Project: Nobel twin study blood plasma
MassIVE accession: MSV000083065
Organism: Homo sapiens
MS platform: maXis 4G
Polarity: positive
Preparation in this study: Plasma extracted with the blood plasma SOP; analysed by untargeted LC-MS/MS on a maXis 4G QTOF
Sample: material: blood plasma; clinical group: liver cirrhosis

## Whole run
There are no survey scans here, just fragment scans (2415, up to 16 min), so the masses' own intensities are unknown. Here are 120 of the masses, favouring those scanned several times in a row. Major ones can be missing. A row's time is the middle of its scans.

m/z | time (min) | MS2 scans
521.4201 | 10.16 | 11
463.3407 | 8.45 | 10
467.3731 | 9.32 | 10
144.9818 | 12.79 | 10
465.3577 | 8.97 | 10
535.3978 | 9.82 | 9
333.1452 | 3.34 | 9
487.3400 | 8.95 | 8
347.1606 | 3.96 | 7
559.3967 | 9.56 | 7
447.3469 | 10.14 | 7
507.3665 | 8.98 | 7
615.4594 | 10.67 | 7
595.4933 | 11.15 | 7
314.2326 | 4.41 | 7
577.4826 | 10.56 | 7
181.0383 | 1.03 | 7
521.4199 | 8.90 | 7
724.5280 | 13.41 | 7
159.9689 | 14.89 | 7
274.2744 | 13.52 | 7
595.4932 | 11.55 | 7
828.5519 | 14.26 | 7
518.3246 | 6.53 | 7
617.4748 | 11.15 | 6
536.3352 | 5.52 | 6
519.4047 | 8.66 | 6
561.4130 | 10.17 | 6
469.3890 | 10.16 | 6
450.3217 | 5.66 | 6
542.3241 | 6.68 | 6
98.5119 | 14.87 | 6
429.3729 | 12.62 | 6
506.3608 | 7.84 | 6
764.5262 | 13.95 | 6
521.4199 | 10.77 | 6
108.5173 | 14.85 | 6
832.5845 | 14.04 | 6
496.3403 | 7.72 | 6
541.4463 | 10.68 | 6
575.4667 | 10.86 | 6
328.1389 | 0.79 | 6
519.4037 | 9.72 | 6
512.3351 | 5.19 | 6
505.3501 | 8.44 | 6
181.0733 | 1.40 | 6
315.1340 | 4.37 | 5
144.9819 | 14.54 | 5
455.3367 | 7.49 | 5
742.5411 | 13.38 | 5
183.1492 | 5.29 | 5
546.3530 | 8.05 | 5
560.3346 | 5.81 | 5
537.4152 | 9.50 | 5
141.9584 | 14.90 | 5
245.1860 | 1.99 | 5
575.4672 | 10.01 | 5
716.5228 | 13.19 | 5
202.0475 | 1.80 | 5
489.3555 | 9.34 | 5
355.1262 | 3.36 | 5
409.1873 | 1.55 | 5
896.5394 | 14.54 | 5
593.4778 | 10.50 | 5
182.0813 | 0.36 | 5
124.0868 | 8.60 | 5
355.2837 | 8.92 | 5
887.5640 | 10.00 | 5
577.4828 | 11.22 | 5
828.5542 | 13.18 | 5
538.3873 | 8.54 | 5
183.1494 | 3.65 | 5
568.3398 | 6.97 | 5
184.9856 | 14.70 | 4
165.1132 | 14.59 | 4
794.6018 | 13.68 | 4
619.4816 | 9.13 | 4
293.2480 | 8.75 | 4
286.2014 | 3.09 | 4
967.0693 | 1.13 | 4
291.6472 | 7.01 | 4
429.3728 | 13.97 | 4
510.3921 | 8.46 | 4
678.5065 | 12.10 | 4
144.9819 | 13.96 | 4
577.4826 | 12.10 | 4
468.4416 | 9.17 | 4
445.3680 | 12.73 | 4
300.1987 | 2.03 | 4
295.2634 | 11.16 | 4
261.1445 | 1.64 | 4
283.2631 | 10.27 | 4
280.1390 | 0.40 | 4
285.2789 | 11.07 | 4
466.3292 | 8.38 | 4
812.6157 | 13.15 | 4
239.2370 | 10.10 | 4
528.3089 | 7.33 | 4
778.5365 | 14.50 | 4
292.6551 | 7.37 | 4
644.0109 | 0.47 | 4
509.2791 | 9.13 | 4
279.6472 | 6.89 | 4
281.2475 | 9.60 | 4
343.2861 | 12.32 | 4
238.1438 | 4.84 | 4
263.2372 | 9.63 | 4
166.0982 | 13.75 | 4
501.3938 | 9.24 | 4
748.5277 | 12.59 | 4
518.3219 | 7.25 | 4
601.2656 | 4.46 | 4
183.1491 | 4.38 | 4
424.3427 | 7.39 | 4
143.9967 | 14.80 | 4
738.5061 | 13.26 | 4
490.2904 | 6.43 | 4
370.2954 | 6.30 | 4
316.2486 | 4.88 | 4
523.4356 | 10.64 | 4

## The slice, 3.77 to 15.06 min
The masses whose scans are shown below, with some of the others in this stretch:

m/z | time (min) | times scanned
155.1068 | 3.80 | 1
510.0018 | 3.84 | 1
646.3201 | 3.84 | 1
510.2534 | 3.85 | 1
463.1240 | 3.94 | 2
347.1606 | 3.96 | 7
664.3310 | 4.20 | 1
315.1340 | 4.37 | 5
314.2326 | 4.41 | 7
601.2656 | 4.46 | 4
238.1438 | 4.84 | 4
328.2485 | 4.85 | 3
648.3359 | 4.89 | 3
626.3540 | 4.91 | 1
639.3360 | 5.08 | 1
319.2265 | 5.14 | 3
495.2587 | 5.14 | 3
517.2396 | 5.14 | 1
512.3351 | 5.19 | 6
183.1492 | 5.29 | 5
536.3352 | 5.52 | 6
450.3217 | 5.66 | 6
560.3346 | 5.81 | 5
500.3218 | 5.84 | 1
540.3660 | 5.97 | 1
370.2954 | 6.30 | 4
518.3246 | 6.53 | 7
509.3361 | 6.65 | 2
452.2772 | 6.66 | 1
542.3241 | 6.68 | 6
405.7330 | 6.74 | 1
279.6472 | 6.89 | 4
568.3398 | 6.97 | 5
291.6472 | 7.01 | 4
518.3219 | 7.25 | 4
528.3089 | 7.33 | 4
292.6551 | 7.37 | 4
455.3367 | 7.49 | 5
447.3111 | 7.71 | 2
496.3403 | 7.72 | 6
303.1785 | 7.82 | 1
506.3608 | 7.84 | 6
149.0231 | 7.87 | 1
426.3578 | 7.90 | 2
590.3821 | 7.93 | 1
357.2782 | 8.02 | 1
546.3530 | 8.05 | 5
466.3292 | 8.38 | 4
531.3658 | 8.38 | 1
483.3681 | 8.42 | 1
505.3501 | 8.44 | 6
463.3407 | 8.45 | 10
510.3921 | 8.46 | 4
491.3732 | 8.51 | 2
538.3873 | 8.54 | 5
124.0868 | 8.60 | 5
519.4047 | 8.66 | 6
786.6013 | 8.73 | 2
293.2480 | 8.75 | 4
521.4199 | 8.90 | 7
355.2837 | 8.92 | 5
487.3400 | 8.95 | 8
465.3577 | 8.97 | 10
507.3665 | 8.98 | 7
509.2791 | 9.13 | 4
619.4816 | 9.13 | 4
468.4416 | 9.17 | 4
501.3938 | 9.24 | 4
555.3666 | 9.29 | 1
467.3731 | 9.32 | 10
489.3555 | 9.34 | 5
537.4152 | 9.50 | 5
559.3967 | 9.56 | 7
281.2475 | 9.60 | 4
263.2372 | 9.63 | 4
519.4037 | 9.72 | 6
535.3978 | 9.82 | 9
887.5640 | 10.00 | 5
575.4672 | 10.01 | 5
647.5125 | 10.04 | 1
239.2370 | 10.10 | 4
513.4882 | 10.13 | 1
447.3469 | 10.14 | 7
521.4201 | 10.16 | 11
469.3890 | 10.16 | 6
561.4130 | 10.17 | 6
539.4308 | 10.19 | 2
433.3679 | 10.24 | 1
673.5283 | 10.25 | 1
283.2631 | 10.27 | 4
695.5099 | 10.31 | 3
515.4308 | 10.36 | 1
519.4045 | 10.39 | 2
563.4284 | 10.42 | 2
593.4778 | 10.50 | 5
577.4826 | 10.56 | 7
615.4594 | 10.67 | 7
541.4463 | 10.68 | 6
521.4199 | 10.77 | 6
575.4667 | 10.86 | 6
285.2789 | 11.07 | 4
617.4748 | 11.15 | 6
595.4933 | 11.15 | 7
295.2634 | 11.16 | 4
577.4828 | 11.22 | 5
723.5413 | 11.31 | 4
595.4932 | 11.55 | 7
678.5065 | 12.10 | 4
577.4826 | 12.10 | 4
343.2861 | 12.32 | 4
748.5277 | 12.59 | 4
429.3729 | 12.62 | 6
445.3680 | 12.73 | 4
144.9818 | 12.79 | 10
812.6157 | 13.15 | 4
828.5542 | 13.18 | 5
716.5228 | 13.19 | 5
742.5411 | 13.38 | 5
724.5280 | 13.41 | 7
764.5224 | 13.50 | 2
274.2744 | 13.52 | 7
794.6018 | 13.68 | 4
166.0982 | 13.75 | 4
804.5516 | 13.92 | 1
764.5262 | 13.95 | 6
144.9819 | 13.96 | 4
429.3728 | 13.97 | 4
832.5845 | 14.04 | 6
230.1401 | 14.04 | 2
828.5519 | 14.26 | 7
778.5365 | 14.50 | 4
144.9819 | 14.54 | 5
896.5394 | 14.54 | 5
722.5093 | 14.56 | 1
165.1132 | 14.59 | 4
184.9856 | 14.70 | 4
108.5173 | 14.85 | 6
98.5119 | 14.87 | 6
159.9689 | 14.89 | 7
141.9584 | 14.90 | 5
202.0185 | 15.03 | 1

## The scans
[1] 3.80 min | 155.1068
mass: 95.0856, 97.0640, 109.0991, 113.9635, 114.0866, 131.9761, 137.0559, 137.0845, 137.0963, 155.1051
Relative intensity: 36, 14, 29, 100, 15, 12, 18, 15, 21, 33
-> Best ion formula, uncertain: C9H15O2+. This scan alone may not settle the call.

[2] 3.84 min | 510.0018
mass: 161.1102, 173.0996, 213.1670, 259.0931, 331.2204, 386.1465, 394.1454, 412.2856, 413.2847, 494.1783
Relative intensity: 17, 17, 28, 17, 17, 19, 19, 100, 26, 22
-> Formula: undetermined. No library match.

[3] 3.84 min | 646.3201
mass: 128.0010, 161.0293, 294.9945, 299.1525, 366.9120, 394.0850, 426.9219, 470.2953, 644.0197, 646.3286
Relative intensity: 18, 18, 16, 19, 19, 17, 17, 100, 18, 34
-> Best ion formula, uncertain: C32H49NNaO11+.

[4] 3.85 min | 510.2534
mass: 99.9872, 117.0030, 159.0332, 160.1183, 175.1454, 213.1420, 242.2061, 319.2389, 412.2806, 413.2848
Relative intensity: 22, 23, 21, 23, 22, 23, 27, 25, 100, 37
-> Best ion formula, uncertain: C26H40NO7S+. This scan alone may not settle the call.

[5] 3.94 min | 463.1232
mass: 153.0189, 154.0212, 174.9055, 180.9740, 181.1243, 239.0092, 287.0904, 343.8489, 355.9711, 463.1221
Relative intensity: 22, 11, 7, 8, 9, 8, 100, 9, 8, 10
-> Ion formula C22H23O11+; adduct and structure open.
Fragment ions: 463.1221 C22H23O11+ precursor; 287.0904 C16H15O5+; 153.0189 C7H5O4+

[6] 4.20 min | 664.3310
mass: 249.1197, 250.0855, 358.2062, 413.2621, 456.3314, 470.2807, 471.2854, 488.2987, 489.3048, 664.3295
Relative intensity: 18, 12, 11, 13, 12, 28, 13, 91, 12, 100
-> Best ion formula, uncertain: C32H51NNaO12+.
Fragment ions: 664.3295 C32H51NNaO12+ precursor; 488.2987 C26H43NNaO6+; 456.3314 C25H46NO6+; 358.2062 C14H32NO9+; 250.0855 C16H12NO2+

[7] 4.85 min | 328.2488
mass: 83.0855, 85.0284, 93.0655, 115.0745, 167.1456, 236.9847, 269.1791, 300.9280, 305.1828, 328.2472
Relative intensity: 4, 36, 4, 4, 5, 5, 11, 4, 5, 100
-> Ion formula C18H34NO4+; adduct and structure open.
Fragment ions: 328.2472 C18H34NO4+ precursor; 115.0745 C6H11O2+; 85.0284 C4H5O2+; 83.0855 C6H11+

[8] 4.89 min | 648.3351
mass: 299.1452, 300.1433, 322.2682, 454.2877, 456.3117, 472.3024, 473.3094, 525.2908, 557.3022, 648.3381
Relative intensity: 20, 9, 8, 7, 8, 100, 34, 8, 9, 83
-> C32H51NNaO11+; most likely C32H51NO11 as [M+Na]+. No structure assigned.
Structure candidates for C32H51NO11 [M+Na]+, most likely first: 0.11 CC(CCC(=O)NCC(=O)O)C1CCC2C3CCC4CC(OC5OC(C(=O)O)C(O)C(O)C5O)CCC4(C)C3CC(O)C12C (in silico); 0.06 Glycochenodeoxycholic acid 3-glucuronide, CC(CCC(=O)NCC(=O)O)C1CCC2C3C(O)CC4CC(OC5OC(C(=O)O)C(O)C(O)C5O)CCC4(C)C3CCC12C; 0.83 not listed
Fragment ions: 648.3381 C32H51NNaO11+ precursor; 472.3024 C26H43NNaO5+; 456.3117 C28H42NO4+; 300.1433 C14H22NO6+; 299.1452 C13H24NaO6+

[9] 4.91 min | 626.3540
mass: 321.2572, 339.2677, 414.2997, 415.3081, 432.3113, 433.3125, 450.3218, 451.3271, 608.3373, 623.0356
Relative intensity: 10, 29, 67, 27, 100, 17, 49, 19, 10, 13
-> Appears at about the same time as scan 8, and the two masses fit one molecule, C32H51NO11, as [M+Na]+ there and [M+H]+ here. So this ion is probably C32H52NO11+.
Structure candidates for C32H51NO11 [M+H]+, most likely first: 0.14 Glycochenodeoxycholic acid 3-glucuronide, CC(CCC(=O)NCC(=O)O)C1CCC2C3C(O)CC4CC(OC5OC(C(=O)O)C(O)C(O)C5O)CCC4(C)C3CCC12C; 0.08 CC(CCC(=O)NCC(=O)O)C1CCC2C3CCC4CC(OC5OC(C(=O)O)C(O)C(O)C5O)CCC4(C)C3CC(O)C12C (in silico); 0.78 not listed
Fragment ions: 450.3218 C26H44NO5+; 432.3113 C26H42NO4+; 415.3081 C26H41NO3+•; 414.2997 C26H40NO3+; 339.2677 C24H35O+; 321.2572 C24H33+

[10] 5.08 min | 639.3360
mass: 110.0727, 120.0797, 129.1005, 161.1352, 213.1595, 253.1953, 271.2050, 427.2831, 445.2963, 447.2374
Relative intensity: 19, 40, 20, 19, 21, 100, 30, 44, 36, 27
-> Formula: undetermined. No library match.

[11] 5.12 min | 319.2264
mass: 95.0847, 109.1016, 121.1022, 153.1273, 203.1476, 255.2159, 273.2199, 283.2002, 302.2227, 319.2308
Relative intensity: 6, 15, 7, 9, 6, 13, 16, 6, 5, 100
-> Mass differences fit CH2O2 to 273.2199. Small ions: 153.1273 C10H17O+, 109.1016 C8H13+. Formula: undetermined. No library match.

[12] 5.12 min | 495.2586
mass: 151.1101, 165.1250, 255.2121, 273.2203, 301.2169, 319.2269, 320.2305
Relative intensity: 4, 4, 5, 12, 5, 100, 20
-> Best ion formula, uncertain: C26H39O9+.
Structure candidates for C26H38O9 [M+H]+, most likely first: 0.11 CC12CCC3C(CCC4C(C)(C(=O)OC5OC(C(=O)O)C(O)C(O)C5O)CCCC34C)(CC1=O)C2 (in silico); 0.89 not listed
Fragment ions: 319.2269 C20H31O3+; 301.2169 C20H29O2+; 273.2203 C19H29O+

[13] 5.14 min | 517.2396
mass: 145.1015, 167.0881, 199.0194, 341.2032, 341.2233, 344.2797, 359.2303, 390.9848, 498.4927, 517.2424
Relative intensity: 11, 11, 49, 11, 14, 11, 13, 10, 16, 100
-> Best ion formula, uncertain: C26H38NaO9+. This scan alone may not settle the call.

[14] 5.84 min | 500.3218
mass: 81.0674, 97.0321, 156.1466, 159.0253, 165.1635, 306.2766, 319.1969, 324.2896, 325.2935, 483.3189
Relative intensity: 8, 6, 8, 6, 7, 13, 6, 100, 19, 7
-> Best ion formula, uncertain: C26H46NO8+.
Fragment ions: 324.2896 C20H38NO2+; 165.1635 C12H21+

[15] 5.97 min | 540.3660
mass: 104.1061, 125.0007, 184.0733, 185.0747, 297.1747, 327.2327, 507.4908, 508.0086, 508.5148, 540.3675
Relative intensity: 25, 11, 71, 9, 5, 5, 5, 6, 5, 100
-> Ion formula C26H55NO8P+; adduct and structure open.
Fragment ions: 540.3675 C26H55NO8P+ precursor; 184.0733 C5H15NO4P+; 125.0007 C2H6O4P+; 104.1061 C5H14NO+

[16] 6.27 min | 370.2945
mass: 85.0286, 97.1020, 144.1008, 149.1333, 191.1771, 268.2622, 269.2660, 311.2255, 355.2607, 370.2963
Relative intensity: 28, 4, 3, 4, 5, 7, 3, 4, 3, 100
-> Ion formula C21H40NO4+; adduct and structure open.
Fragment ions: 370.2963 C21H40NO4+ precursor; 149.1333 C11H17+; 97.1020 C7H13+; 85.0286 C4H5O2+

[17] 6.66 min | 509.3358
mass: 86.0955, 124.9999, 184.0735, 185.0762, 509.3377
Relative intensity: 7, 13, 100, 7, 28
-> Ion formula C24H50N2O7P+; adduct and structure open.
Structure candidates for C24H49N2O7P [M+H]+, most likely first: 0.14 CCCCCCCCCCCCCCCC(=O)NC(COP(=O)([O-])OCC[N+](C)(C)C)C(=O)O; 0.86 not listed
Fragment ions: 509.3377 C24H50N2O7P+ precursor; 184.0735 C5H15NO4P+; 124.9999 C2H6O4P+; 86.0955 C5H12N+

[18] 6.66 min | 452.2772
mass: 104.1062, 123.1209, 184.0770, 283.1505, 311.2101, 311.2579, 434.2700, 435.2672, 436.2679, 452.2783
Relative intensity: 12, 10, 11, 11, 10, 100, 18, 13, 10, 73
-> Ion formula C21H43NO7P+; adduct and structure open.
Fragment ions: 452.2783 C21H43NO7P+ precursor; 311.2579 C19H35O3+; 104.1062 C5H14NO+

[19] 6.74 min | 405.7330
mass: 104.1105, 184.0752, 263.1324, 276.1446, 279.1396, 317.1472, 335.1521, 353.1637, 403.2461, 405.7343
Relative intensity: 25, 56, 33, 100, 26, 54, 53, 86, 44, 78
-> Formula: undetermined. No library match.

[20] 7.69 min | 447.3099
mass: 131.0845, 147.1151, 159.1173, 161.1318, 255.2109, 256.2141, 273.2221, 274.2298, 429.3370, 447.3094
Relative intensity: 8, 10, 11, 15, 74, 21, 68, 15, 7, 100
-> C27H43O5+; most likely C27H42O5 as [M+H]+. No structure assigned.
Fragment ions: 447.3094 C27H43O5+ precursor; 274.2298 C19H30O+•; 273.2221 C19H29O+; 255.2109 C19H27+; 161.1318 C12H17+; 159.1173 C12H15+; 131.0845 C10H11+

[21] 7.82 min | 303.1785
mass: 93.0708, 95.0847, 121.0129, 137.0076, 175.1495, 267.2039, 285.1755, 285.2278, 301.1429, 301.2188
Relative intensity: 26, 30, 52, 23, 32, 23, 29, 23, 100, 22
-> Formula: undetermined. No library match.

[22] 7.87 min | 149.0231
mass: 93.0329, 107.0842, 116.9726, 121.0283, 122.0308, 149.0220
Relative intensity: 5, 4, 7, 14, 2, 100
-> Ion formula C8H5O3+; adduct and structure open.
Fragment ions: 149.0220 C8H5O3+ precursor; 121.0283 C7H5O2+ (CO lost); 93.0329 C6H5O+ (C2O2 lost)

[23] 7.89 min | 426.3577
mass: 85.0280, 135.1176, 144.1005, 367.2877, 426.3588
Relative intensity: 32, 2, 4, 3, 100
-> Lipid CAR 18:1 (C25H47NO4, [M+H]+), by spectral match. Double-bond position and branching are not determined.
Fragment ions: 426.3588 C25H48NO4+ precursor; 135.1176 C10H15+; 85.0280 C4H5O2+

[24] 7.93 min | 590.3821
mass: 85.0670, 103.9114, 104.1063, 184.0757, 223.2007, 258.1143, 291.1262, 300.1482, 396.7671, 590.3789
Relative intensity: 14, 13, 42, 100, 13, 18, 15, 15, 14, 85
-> Probably PC 22:2, C30H56NO8P, as [M+H]+.

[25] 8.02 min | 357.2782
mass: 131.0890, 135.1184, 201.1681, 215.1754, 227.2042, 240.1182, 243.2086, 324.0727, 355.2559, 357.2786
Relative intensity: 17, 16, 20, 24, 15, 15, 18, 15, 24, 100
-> Best ion formula, uncertain: C24H37O2+. Possibly formed in the source. Some main peaks are unassigned, so the spectrum may be mixed.

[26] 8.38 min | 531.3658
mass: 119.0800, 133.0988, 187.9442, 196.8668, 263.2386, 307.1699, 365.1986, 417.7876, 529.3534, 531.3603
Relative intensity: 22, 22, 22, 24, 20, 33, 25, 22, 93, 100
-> Formula: undetermined. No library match.

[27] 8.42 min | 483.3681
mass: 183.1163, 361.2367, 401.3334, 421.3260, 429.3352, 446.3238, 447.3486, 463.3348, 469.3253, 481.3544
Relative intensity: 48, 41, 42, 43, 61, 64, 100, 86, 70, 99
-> Best ion formula, uncertain: C28H51O6+. Some main peaks are unassigned, so the spectrum may be mixed.

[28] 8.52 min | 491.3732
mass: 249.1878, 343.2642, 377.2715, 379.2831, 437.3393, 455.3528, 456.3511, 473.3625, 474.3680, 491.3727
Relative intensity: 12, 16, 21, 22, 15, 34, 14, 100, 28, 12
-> Ion formula C30H51O5+; adduct and structure open.
Fragment ions: 491.3727 C30H51O5+ precursor; 473.3625 C30H49O4+ (H2O lost); 455.3528 C30H47O3+ (2 H2O lost); 379.2831 C23H39O4+; 343.2642 C23H35O2+

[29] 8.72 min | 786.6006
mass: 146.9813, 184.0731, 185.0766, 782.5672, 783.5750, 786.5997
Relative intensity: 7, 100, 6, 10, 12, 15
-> Ion formula C44H85NO8P+; adduct and structure open. This scan alone may not settle the call.
Fragment ions: 786.5997 C44H85NO8P+ precursor; 184.0731 C5H15NO4P+

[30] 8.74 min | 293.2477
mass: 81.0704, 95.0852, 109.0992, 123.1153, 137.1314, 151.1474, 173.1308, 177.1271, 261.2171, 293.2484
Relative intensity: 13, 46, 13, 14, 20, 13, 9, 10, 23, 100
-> Ion formula C19H33O2+; adduct and structure open.
Fragment ions: 293.2484 C19H33O2+ precursor; 177.1271 C12H17O+; 151.1474 C11H19+; 137.1314 C10H17+; 95.0852 C7H11+; 81.0704 C6H9+

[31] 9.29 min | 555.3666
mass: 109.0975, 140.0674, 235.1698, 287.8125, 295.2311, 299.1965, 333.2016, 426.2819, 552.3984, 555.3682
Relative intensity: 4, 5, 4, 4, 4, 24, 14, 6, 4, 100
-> Best ion formula, uncertain: C32H52NaO6+. Another ion of the same compound would help confirm this.

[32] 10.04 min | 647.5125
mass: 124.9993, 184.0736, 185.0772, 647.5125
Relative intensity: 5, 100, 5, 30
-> C35H72N2O6P+; most likely C35H71N2O6P as [M+H]+. No structure assigned.
Fragment ions: 647.5125 C35H72N2O6P+ precursor; 184.0736 C5H15NO4P+; 124.9993 C2H6O4P+

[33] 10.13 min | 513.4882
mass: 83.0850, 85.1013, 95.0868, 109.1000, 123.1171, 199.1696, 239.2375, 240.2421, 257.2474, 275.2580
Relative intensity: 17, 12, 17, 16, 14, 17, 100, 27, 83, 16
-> Ion formula C32H65O4+; adduct and structure open.
Fragment ions: 275.2580 C16H35O3+; 257.2474 C16H33O2+; 239.2375 C16H31O+; 199.1696 C12H23O2+; 123.1171 C9H15+; 85.1013 C6H13+; 83.0850 C6H11+

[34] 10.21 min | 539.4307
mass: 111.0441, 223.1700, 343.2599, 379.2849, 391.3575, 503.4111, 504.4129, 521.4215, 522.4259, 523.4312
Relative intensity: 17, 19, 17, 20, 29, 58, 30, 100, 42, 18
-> Best ion formula, uncertain: C32H59O6+.
Structure candidates for C32H58O6 [M+H]+, most likely first: 0.10 13,20-dioxodotriacontanedioic acid, O=C(O)CCCCCCCCCCCC(=O)CCCCCCC(=O)CCCCCCCCCCCC(=O)O; 0.90 not listed
Fragment ions: 521.4215 C32H57O5+ (H2O lost); 503.4111 C32H55O4+ (2 H2O lost); 391.3575 C26H47O2+; 379.2849 C23H39O4+; 223.1700 C14H23O2+; 111.0441 C6H7O2+

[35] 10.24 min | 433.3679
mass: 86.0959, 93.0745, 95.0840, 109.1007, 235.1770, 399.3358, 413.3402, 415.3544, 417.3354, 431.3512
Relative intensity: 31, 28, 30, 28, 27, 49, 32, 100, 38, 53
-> Small ions: 109.1007 C8H13+, 86.0959 C5H12N+. Often a marker: 86.0959 (leucine or isoleucine immonium); isomers are possible. Formula: undetermined. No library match.

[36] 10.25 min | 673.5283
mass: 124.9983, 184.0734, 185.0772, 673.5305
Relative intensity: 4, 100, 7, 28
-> Level 3: SM 32:2;O2 | C37H73N2O6P | [M+H]+.
Fragment ions: 673.5305 C37H74N2O6P+ precursor; 184.0734 C5H15NO4P+; 124.9983 C4HN2O3+

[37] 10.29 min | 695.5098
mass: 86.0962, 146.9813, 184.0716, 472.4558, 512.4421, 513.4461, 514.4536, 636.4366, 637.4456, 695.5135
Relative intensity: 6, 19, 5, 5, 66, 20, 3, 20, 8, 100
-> Appears at about the same time as scan 36, and the two masses fit one molecule, C37H73N2O6P, as [M+H]+ there and [M+Na]+ here. Without that clue: Mass differences fit C3H9N to 636.4366. Small ions: 86.0962 C5H12N+. Formula: undetermined. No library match. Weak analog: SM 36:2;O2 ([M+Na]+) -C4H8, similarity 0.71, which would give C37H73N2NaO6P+.

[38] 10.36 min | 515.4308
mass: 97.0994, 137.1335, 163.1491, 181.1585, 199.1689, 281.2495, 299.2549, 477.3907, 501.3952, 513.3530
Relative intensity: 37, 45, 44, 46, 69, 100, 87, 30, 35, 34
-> Ion formula C30H59O6+; adduct and structure open. This scan alone may not settle the call.

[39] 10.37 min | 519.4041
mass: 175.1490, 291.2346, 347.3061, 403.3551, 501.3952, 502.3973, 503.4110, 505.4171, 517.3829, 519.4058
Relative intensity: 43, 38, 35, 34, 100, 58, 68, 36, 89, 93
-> Ion formula C32H55O5+; adduct and structure open.

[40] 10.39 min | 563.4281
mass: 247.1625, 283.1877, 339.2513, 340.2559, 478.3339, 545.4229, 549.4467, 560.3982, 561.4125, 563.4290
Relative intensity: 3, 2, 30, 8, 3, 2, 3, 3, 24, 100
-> Best ion formula, uncertain: C32H60NaO6+. Another ion of the same compound would help confirm this.

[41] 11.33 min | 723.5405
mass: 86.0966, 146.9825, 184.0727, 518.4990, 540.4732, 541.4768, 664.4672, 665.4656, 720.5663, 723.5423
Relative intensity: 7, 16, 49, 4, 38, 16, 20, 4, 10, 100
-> Ion formula C39H77N2NaO6P+; adduct and structure open.
Fragment ions: 723.5423 C39H77N2NaO6P+ precursor; 664.4672 C36H68NNaO6P+ (C3H9N lost); 540.4732 C34H63NNaO2+; 146.9825 C2H5NaO4P+; 86.0966 C5H12N+

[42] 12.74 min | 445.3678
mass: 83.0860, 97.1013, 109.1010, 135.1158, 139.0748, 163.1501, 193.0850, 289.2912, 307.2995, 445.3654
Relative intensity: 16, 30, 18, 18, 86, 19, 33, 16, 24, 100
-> Ion formula C29H49O3+; adduct and structure open.
Fragment ions: 445.3654 C29H49O3+ precursor; 307.2995 C21H39O+; 193.0850 C11H13O3+; 139.0748 C8H11O2+; 135.1158 C10H15+; 109.1010 C8H13+; 97.1013 C7H13+; 83.0860 C6H11+

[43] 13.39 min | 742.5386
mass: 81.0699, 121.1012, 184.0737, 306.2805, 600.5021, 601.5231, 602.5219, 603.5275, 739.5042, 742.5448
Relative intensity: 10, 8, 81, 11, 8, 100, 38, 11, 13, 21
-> Ion formula C41H77NO8P+; adduct and structure open. This scan alone may not settle the call.

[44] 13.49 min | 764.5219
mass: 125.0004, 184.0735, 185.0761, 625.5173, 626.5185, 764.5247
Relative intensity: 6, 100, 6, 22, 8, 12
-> Ion formula C41H76NNaO8P+; adduct and structure open. Another ion of the same compound would help confirm this.

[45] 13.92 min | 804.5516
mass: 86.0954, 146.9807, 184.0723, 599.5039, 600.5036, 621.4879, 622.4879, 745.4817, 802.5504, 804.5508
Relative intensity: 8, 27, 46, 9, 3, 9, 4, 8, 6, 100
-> Ion formula C44H80NNaO8P+; adduct and structure open.
Fragment ions: 804.5508 C44H80NNaO8P+ precursor; 621.4879 C41H65O4+; 599.5039 C39H67O4+; 86.0954 C5H12N+

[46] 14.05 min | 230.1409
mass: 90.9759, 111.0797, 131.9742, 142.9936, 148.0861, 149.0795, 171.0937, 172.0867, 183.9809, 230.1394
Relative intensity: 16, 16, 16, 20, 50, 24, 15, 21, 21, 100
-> Best ion formula, uncertain: C12H16N5+. This spectrum alone may not be enough to confirm it.

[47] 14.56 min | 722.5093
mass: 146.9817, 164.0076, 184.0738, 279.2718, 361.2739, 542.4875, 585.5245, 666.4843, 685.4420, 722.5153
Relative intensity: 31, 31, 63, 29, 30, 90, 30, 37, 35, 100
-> Formula: undetermined. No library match.

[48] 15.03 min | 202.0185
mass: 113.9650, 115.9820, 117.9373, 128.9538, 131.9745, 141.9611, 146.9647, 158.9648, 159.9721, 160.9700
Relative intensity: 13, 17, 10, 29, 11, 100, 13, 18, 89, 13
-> Likely calcium adduct ion: CaC6H11N2OCl+.

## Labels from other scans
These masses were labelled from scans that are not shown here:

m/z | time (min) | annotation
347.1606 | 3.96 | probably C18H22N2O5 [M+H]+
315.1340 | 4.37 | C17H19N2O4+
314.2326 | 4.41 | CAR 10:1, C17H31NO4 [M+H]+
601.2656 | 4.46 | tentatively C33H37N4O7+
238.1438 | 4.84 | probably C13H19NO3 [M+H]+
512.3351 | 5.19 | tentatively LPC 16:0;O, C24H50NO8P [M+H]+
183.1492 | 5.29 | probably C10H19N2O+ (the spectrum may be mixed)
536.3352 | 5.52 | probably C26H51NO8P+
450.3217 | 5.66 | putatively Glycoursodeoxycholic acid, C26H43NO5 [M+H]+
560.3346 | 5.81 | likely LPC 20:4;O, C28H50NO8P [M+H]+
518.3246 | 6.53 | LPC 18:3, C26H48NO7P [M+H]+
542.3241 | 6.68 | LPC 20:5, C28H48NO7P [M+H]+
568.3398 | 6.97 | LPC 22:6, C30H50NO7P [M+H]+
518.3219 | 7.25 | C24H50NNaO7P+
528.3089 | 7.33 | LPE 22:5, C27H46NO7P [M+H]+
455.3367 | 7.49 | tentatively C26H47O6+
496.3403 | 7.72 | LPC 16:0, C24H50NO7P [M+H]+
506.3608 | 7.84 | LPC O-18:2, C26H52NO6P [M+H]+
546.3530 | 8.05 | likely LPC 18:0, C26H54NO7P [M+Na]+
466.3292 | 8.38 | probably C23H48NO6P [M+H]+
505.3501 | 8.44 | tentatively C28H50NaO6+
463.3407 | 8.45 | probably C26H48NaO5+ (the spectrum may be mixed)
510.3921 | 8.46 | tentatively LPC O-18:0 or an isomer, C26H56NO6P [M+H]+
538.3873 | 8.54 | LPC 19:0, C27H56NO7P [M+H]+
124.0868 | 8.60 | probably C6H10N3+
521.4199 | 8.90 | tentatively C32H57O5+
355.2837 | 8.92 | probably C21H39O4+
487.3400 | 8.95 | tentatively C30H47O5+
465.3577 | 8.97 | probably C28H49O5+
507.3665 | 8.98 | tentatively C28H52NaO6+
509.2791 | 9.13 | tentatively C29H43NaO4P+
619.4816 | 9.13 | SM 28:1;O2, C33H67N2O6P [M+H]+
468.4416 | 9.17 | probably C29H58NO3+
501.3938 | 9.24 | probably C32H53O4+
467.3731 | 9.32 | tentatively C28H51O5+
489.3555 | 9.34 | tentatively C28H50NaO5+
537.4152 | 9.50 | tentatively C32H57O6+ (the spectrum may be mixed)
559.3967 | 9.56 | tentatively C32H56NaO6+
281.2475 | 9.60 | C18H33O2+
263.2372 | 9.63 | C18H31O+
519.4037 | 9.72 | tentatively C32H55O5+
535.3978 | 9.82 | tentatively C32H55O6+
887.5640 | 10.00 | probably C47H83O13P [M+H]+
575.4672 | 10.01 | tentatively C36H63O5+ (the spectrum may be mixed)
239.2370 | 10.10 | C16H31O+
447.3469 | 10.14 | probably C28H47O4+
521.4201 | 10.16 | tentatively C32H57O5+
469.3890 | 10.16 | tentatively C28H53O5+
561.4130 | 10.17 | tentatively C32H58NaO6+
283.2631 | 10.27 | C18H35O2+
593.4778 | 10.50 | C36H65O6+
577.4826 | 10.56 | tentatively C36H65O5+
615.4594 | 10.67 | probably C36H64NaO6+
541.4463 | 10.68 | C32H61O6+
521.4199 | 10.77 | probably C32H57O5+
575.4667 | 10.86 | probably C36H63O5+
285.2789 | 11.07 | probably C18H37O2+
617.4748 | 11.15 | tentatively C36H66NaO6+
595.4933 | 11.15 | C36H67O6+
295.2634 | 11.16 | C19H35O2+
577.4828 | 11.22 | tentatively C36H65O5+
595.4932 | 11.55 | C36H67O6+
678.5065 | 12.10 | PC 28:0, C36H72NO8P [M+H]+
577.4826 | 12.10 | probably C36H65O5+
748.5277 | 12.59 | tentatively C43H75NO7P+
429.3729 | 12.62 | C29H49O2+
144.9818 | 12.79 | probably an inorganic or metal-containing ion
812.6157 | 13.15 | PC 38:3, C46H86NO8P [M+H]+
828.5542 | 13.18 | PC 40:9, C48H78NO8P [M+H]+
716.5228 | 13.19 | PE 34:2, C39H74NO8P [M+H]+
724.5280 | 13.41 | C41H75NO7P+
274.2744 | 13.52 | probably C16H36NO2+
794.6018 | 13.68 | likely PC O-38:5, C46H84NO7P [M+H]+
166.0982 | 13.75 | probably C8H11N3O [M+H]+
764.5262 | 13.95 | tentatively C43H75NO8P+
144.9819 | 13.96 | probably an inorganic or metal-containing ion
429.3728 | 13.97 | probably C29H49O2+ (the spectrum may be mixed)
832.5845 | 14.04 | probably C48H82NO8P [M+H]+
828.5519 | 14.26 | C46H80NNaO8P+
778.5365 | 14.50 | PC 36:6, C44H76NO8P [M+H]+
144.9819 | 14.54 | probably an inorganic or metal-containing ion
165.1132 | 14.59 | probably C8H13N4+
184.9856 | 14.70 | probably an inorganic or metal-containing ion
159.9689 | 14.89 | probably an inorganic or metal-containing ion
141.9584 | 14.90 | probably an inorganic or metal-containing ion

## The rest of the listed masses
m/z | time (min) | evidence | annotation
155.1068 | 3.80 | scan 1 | tentatively C9H15O2+
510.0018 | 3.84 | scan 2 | unlabelled
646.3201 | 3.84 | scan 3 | tentatively C32H49NNaO11+
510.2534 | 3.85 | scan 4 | tentatively C26H40NO7S+
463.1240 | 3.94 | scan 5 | C22H23O11+
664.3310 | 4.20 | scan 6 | tentatively C32H51NNaO12+
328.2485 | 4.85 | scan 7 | C18H34NO4+
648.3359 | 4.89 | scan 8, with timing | probably [M+Na]+ of the molecule that gives 626.3540 (C32H51NO11)
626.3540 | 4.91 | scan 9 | probably C32H51NO11 [M+H]+
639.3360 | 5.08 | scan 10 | unlabelled
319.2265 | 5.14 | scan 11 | unlabelled
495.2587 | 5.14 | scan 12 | tentatively C26H39O9+
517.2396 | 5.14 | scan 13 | tentatively C26H38NaO9+
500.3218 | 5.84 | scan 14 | tentatively C26H46NO8+
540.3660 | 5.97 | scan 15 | C26H55NO8P+
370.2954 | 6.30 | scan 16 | C21H40NO4+
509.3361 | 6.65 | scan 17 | C24H50N2O7P+
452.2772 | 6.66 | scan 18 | C21H43NO7P+
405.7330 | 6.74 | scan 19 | unlabelled
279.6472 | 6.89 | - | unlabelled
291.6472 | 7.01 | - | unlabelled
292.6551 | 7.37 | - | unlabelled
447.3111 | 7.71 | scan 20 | probably C27H42O5 [M+H]+
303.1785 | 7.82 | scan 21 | unlabelled
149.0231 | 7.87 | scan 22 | C8H5O3+
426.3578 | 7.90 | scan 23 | putatively CAR 18:1, C25H47NO4 [M+H]+
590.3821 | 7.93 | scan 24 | likely PC 22:2, C30H56NO8P [M+H]+
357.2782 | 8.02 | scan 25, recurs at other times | tentatively C24H37O2+ (the spectrum may be mixed) (perhaps background, or a peak's tail)
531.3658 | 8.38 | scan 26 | unlabelled
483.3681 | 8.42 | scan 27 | tentatively C28H51O6+ (the spectrum may be mixed)
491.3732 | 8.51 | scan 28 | C30H51O5+
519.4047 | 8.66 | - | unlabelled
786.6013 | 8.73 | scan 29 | probably C44H85NO8P+
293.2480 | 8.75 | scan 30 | C19H33O2+
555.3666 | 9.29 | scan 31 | tentatively C32H52NaO6+
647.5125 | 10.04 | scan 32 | probably C35H71N2O6P [M+H]+
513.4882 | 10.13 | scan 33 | C32H65O4+
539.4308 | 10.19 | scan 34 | tentatively C32H59O6+
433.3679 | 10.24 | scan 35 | unlabelled
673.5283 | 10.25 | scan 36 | SM 32:2;O2, C37H73N2O6P [M+H]+
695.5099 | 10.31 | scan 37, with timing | probably [M+Na]+ of the molecule that gives 673.5283 (SM 32:2;O2)
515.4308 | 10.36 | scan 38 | probably C30H59O6+
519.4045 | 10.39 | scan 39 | probably C32H55O5+
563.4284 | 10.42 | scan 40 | tentatively C32H60NaO6+
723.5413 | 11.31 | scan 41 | C39H77N2NaO6P+
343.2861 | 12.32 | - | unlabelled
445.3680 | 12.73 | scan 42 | C29H49O3+
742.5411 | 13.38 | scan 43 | probably C41H77NO8P+
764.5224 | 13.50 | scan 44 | probably C41H76NNaO8P+
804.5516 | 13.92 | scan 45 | C44H80NNaO8P+
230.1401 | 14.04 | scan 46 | tentatively C12H16N5+
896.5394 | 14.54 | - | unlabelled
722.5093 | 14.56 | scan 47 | unlabelled
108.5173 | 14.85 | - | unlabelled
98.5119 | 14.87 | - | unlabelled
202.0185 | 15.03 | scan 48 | probably a calcium adduct ion

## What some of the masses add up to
- At 4.91 min, 2 masses probably come from one molecule, C32H51NO11: 626.3540 [M+H]+ and 648.3359 [M+Na]+.
- At 10.25 min, 2 masses probably come from one molecule, SM 32:2;O2 (C37H73N2O6P): 673.5283 [M+H]+ and 695.5099 [M+Na]+.